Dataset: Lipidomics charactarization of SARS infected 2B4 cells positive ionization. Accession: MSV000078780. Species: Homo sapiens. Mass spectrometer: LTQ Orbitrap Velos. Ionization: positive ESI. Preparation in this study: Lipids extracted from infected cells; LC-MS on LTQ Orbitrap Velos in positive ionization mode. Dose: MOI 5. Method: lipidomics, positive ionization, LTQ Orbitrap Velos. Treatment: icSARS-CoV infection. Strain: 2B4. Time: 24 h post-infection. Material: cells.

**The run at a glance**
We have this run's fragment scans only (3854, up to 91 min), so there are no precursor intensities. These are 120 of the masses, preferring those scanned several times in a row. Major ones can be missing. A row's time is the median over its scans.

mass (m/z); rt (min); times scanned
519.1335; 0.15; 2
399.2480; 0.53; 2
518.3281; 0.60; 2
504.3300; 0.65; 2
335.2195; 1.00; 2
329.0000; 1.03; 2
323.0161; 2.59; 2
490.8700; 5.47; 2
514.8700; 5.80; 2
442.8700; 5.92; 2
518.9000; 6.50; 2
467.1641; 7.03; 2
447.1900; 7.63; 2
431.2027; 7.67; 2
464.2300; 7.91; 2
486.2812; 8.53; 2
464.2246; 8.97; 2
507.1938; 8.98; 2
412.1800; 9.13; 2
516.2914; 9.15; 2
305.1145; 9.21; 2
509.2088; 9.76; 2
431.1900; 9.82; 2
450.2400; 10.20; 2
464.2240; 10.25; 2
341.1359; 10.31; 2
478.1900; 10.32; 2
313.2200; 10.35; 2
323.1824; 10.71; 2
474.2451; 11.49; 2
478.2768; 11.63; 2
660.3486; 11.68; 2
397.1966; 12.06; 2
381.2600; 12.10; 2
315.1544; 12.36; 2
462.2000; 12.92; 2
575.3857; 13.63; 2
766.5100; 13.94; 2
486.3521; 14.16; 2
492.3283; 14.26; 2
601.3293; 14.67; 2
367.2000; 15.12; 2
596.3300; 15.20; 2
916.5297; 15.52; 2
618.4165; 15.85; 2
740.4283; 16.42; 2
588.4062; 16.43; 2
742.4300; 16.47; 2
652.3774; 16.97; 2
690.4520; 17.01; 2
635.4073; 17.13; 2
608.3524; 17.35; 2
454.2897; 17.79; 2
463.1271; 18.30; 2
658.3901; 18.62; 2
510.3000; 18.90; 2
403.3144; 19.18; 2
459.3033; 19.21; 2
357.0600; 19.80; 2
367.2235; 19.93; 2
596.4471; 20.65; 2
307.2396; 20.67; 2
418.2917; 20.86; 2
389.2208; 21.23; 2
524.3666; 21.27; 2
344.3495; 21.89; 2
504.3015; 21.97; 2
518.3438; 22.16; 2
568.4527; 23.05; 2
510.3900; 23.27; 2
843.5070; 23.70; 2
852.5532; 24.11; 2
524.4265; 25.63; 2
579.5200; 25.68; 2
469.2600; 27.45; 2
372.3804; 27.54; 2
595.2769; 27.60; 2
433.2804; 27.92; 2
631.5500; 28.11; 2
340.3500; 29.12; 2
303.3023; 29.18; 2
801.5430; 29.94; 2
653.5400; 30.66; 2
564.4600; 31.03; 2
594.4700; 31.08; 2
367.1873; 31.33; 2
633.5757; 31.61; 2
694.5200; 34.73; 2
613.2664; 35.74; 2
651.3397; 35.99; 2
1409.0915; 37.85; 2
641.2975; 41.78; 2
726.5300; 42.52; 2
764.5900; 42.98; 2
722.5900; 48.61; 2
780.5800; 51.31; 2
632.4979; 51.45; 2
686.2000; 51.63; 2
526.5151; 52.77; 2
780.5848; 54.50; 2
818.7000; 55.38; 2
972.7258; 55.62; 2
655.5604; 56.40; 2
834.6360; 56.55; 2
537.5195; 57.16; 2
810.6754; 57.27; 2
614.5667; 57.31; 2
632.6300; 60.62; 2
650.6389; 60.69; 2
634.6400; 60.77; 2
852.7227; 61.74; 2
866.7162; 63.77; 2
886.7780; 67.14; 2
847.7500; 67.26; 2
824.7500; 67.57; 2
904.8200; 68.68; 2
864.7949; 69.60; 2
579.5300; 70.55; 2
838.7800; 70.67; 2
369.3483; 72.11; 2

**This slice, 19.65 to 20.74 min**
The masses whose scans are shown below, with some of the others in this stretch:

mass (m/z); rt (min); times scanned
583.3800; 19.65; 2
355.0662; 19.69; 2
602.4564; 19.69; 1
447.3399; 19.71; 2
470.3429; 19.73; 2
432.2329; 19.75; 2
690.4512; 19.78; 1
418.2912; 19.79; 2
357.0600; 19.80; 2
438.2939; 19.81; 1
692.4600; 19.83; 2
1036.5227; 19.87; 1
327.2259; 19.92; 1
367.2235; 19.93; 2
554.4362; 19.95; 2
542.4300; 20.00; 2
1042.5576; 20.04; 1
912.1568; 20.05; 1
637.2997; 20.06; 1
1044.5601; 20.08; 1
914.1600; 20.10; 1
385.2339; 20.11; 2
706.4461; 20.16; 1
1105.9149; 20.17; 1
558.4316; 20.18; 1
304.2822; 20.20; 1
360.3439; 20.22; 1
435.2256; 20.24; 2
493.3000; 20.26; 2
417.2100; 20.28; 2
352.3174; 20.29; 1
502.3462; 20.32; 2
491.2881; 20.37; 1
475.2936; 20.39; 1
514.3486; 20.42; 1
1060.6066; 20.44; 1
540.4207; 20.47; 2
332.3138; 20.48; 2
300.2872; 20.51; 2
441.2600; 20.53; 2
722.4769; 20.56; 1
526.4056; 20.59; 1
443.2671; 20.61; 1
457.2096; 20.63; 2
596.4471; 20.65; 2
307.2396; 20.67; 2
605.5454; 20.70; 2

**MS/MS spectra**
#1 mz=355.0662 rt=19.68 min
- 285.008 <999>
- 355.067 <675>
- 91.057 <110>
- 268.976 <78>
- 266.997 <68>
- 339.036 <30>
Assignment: Reads as siloxane background ion.

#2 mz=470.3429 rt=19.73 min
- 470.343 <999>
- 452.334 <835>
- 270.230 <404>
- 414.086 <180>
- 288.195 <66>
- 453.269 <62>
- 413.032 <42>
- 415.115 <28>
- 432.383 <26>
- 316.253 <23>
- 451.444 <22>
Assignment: Ion formula probably C26H48NO6+.
Peak formulas, by exact mass:
  m/z 470.343 C26H48NO6+ precursor
  m/z 452.334 C26H46NO5+

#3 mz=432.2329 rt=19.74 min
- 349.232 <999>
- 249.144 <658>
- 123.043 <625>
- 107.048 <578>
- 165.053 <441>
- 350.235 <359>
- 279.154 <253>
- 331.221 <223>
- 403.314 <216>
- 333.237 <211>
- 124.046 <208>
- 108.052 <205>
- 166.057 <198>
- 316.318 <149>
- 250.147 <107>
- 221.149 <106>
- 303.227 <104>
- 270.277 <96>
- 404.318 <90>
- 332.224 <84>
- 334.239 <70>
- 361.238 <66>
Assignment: Small ions: 123.043 C7H7O2+, 107.048 C7H7O+.

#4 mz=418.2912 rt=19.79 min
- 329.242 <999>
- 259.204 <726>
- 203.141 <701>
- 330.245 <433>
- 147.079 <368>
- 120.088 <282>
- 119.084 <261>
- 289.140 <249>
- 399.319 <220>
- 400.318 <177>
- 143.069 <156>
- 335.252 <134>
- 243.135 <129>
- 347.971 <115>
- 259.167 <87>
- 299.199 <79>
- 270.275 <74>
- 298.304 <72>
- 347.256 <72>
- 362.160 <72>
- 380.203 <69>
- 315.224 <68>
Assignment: Ion formula probably C25H40NO4+. A better scan would help confirm this.

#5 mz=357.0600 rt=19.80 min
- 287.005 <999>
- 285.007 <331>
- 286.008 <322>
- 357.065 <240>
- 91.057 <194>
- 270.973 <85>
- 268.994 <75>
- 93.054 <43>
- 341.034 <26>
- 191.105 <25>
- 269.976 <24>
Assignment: Reads as inorganic or metal-containing ion. A better scan would help confirm this.

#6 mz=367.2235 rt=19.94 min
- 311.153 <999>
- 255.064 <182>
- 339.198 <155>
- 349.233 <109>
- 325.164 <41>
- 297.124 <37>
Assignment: Ion formula probably C24H31O3+. This ion alone may not settle the call. Some main peaks are unassigned, so the spectrum may be mixed.

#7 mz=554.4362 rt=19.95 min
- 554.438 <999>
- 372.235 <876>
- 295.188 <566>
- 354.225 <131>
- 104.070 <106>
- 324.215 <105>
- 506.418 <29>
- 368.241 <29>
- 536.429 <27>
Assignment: Ion formula probably C32H60NO6+. A better scan would help confirm this.
Peak formulas, by exact mass:
  m/z 554.438 C32H60NO6+ precursor
  m/z 372.235 C19H34NO6+
  m/z 354.225 C19H32NO5+
  m/z 324.215 C18H30NO4+
  m/z 295.188 C17H27O4+
  m/z 104.070 C4H10NO2+

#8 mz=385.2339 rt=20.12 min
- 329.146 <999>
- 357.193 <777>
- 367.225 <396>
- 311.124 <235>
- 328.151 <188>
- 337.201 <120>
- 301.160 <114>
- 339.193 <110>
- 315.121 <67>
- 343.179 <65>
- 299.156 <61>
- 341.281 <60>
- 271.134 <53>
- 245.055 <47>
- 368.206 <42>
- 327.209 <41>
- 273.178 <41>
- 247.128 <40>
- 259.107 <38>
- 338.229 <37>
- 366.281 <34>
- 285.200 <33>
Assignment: Ion formula probably C24H33O4+. A better scan would help confirm this. Some main peaks are unassigned, so the spectrum may be mixed.

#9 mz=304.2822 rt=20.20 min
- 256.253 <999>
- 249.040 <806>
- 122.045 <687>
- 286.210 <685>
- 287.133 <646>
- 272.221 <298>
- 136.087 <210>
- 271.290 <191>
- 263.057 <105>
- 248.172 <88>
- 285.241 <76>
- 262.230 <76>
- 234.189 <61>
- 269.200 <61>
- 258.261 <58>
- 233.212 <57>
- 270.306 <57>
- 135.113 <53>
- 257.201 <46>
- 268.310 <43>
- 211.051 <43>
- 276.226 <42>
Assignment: Composition C17H38NO3+; not identified further. A better scan would help confirm this. Some main peaks are unassigned, so the spectrum may be mixed.

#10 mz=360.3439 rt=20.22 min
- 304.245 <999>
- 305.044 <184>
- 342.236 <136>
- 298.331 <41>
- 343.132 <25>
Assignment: Ion formula probably C21H46NO3+. A better scan would help confirm this. Some main peaks are unassigned, so the spectrum may be mixed.

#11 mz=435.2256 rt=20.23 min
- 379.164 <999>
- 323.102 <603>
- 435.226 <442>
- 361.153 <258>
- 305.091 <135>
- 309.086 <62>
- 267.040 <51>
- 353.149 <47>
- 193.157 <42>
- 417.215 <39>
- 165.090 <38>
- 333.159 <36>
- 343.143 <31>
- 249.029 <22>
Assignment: Mass differences fit C4H8 to 379.164. Ranked ion formulas (unconfirmed): C24H36O5P+ 0.48.

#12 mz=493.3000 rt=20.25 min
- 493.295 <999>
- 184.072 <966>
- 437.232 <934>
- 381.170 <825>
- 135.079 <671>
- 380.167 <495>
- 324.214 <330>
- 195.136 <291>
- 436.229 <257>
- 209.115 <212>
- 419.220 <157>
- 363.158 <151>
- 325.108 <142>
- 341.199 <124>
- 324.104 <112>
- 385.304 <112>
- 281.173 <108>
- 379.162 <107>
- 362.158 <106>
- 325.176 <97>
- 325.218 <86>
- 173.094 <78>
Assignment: Small ions: 135.079 C9H11O+.

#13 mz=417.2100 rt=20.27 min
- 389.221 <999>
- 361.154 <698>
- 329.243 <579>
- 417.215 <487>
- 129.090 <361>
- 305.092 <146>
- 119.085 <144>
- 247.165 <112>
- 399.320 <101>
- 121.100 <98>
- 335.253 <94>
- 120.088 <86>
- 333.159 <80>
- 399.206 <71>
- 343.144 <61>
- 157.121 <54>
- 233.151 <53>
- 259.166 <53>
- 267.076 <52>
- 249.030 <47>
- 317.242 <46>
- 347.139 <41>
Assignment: Small ions: 157.121 C9H17O2+, 129.090 C7H13O2+, 121.100 C9H13+, 119.085 C9H11+.

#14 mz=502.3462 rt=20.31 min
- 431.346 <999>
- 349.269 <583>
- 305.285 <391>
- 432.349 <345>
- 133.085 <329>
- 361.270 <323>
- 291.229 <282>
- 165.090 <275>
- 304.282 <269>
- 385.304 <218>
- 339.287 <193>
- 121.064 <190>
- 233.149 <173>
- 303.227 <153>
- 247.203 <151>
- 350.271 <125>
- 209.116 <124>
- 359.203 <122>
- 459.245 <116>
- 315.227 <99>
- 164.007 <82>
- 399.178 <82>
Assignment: Small ions: 133.085 C6H13O3+, 121.064 C8H9O+.

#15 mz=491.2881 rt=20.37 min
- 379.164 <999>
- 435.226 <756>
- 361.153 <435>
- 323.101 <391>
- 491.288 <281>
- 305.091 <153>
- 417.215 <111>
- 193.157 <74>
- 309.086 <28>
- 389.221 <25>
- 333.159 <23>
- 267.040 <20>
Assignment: Likely formula C28H43O5P ([M+H]+, ion C28H44O5P+).
Peak formulas, by exact mass:
  m/z 491.288 C28H44O5P+ precursor
  m/z 435.226 C24H36O5P+
  m/z 417.215 C24H34O4P+
  m/z 379.164 C20H28O5P+
  m/z 361.153 C20H26O4P+
  m/z 323.101 C16H20O5P+
  m/z 305.091 C16H18O4P+
  m/z 193.157 C13H21O+

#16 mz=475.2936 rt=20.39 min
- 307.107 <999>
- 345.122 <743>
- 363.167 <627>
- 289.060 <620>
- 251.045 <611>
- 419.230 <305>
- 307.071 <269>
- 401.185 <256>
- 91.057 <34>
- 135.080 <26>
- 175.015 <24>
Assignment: Ion formula probably C28H44O4P+. This spectrum alone may not be enough to confirm it. Some main peaks are unassigned, so the spectrum may be mixed.

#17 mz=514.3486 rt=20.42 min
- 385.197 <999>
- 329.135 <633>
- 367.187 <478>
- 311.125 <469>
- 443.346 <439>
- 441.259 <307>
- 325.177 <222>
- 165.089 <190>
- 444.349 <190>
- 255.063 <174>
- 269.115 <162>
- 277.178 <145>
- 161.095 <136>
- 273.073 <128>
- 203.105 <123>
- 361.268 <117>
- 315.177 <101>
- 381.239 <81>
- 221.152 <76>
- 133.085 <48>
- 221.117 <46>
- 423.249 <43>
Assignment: Likely formula C31H44O5 ([M+NH4]+, ion C31H48NO5+).
Peak formulas, by exact mass:
  m/z 441.259 C27H37O5+
  m/z 385.197 C23H29O5+
  m/z 381.239 C25H33O3+
  m/z 329.135 C19H21O5+
  m/z 325.177 C21H25O3+
  m/z 277.178 C17H25O3+
  m/z 273.073 C15H13O5+
  m/z 269.115 C17H17O3+
  m/z 255.063 C15H11O4+
  m/z 221.152 C14H21O2+
  m/z 203.105 C13H15O2+
  m/z 165.089 C10H13O2+
  m/z 161.095 C11H13O+

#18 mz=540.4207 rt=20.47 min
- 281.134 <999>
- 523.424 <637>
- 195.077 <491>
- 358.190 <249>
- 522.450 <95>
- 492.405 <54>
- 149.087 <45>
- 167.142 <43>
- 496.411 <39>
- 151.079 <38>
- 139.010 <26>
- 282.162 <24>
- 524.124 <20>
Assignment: Ion formula probably C31H58NO6+. A better scan would help confirm this.

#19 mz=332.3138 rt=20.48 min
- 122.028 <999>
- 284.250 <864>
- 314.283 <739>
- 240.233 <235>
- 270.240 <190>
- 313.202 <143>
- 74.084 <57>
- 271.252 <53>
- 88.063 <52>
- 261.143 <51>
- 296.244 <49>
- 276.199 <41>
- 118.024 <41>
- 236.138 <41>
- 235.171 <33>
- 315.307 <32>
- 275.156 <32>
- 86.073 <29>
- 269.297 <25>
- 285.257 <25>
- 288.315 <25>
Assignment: Ion formula probably C19H42NO3+. A better scan would help confirm this.

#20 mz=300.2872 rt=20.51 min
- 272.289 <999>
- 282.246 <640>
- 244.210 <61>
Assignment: Ion formula probably C18H38NO2+.

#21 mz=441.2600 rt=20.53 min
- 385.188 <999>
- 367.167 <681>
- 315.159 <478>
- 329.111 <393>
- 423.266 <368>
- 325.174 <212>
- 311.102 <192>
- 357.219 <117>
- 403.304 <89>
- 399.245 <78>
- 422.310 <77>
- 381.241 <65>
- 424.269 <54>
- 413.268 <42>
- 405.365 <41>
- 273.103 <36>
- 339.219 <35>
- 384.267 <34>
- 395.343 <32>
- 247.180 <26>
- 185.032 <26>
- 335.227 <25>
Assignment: Composition C27H37O5+; not identified further. A better scan would help confirm this. Some main peaks are unassigned, so the spectrum may be mixed.

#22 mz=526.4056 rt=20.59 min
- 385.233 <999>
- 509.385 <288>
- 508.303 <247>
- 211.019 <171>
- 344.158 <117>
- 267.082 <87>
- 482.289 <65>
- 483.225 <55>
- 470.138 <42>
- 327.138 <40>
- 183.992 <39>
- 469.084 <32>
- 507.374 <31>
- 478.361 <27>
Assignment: Ion formula probably C30H56NO6+. A better scan would help confirm this. Some main peaks are unassigned, so the spectrum may be mixed.

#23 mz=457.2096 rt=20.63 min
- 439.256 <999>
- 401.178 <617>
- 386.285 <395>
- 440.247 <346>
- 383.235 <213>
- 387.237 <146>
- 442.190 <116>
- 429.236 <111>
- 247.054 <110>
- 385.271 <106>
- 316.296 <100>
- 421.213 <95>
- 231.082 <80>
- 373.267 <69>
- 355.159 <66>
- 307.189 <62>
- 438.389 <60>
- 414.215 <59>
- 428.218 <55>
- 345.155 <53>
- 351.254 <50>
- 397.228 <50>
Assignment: Composition C29H25N6+; not identified further. A better scan would help confirm this.

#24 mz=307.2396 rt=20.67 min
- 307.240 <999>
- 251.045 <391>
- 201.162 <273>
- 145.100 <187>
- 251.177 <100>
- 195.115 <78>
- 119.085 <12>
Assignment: Mass differences fit C4H8 to 251.177. Small ions: 145.100 C11H13+.

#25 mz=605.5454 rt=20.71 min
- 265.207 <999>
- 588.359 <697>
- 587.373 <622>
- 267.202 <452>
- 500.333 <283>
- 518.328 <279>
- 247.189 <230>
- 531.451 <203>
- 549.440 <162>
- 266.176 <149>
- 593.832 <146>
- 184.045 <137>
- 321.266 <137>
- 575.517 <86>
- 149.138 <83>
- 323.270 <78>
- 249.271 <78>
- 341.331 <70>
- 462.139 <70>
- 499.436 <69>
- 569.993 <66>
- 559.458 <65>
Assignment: Ion formula probably C39H73O4+.

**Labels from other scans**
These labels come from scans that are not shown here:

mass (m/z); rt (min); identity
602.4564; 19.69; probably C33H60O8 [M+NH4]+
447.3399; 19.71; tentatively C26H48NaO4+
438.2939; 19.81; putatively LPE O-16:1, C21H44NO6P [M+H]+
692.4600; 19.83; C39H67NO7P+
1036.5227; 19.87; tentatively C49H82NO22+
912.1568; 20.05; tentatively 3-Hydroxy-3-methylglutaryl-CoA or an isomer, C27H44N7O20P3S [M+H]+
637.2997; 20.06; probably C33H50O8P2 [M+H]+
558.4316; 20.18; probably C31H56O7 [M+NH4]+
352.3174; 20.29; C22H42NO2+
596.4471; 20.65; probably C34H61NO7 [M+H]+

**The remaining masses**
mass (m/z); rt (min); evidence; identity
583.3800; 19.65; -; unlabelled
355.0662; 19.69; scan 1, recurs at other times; probably a siloxane background ion (perhaps background, or a peak's tail)
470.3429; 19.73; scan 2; tentatively C26H48NO6+
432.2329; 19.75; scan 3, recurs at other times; unlabelled (perhaps background, or a peak's tail)
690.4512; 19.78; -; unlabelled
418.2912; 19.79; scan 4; tentatively C25H40NO4+
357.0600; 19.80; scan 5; probably an inorganic or metal-containing ion
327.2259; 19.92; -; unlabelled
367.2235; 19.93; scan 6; tentatively C24H31O3+ (the spectrum may be mixed)
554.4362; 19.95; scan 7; tentatively C32H60NO6+
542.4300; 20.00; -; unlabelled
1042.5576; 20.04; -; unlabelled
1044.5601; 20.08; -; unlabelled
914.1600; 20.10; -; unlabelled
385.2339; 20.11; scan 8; tentatively C24H33O4+ (the spectrum may be mixed)
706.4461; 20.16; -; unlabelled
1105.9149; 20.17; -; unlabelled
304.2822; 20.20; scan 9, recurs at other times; probably C17H38NO3+ (the spectrum may be mixed) (perhaps background, or a peak's tail)
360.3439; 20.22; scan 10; tentatively C21H46NO3+ (the spectrum may be mixed)
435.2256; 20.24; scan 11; unlabelled
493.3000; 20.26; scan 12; unlabelled
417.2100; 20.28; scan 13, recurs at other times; unlabelled (perhaps background, or a peak's tail)
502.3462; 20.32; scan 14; unlabelled
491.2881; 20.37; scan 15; probably C28H43O5P [M+H]+
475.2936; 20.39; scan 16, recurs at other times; tentatively C28H44O4P+ (the spectrum may be mixed) (perhaps background, or a peak's tail)
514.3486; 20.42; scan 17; probably C31H44O5 [M+NH4]+
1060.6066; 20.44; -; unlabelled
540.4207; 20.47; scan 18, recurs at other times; tentatively C31H58NO6+ (perhaps background, or a peak's tail)
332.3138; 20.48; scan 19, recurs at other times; tentatively C19H42NO3+ (perhaps background, or a peak's tail)
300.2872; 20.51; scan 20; tentatively C18H38NO2+
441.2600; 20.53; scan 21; probably C27H37O5+ (the spectrum may be mixed)
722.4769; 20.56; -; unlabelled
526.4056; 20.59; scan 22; tentatively C30H56NO6+ (the spectrum may be mixed)
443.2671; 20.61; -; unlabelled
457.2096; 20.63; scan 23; probably C29H25N6+
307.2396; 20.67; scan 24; unlabelled
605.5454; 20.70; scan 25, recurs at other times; tentatively C39H73O4+ (perhaps background, or a peak's tail)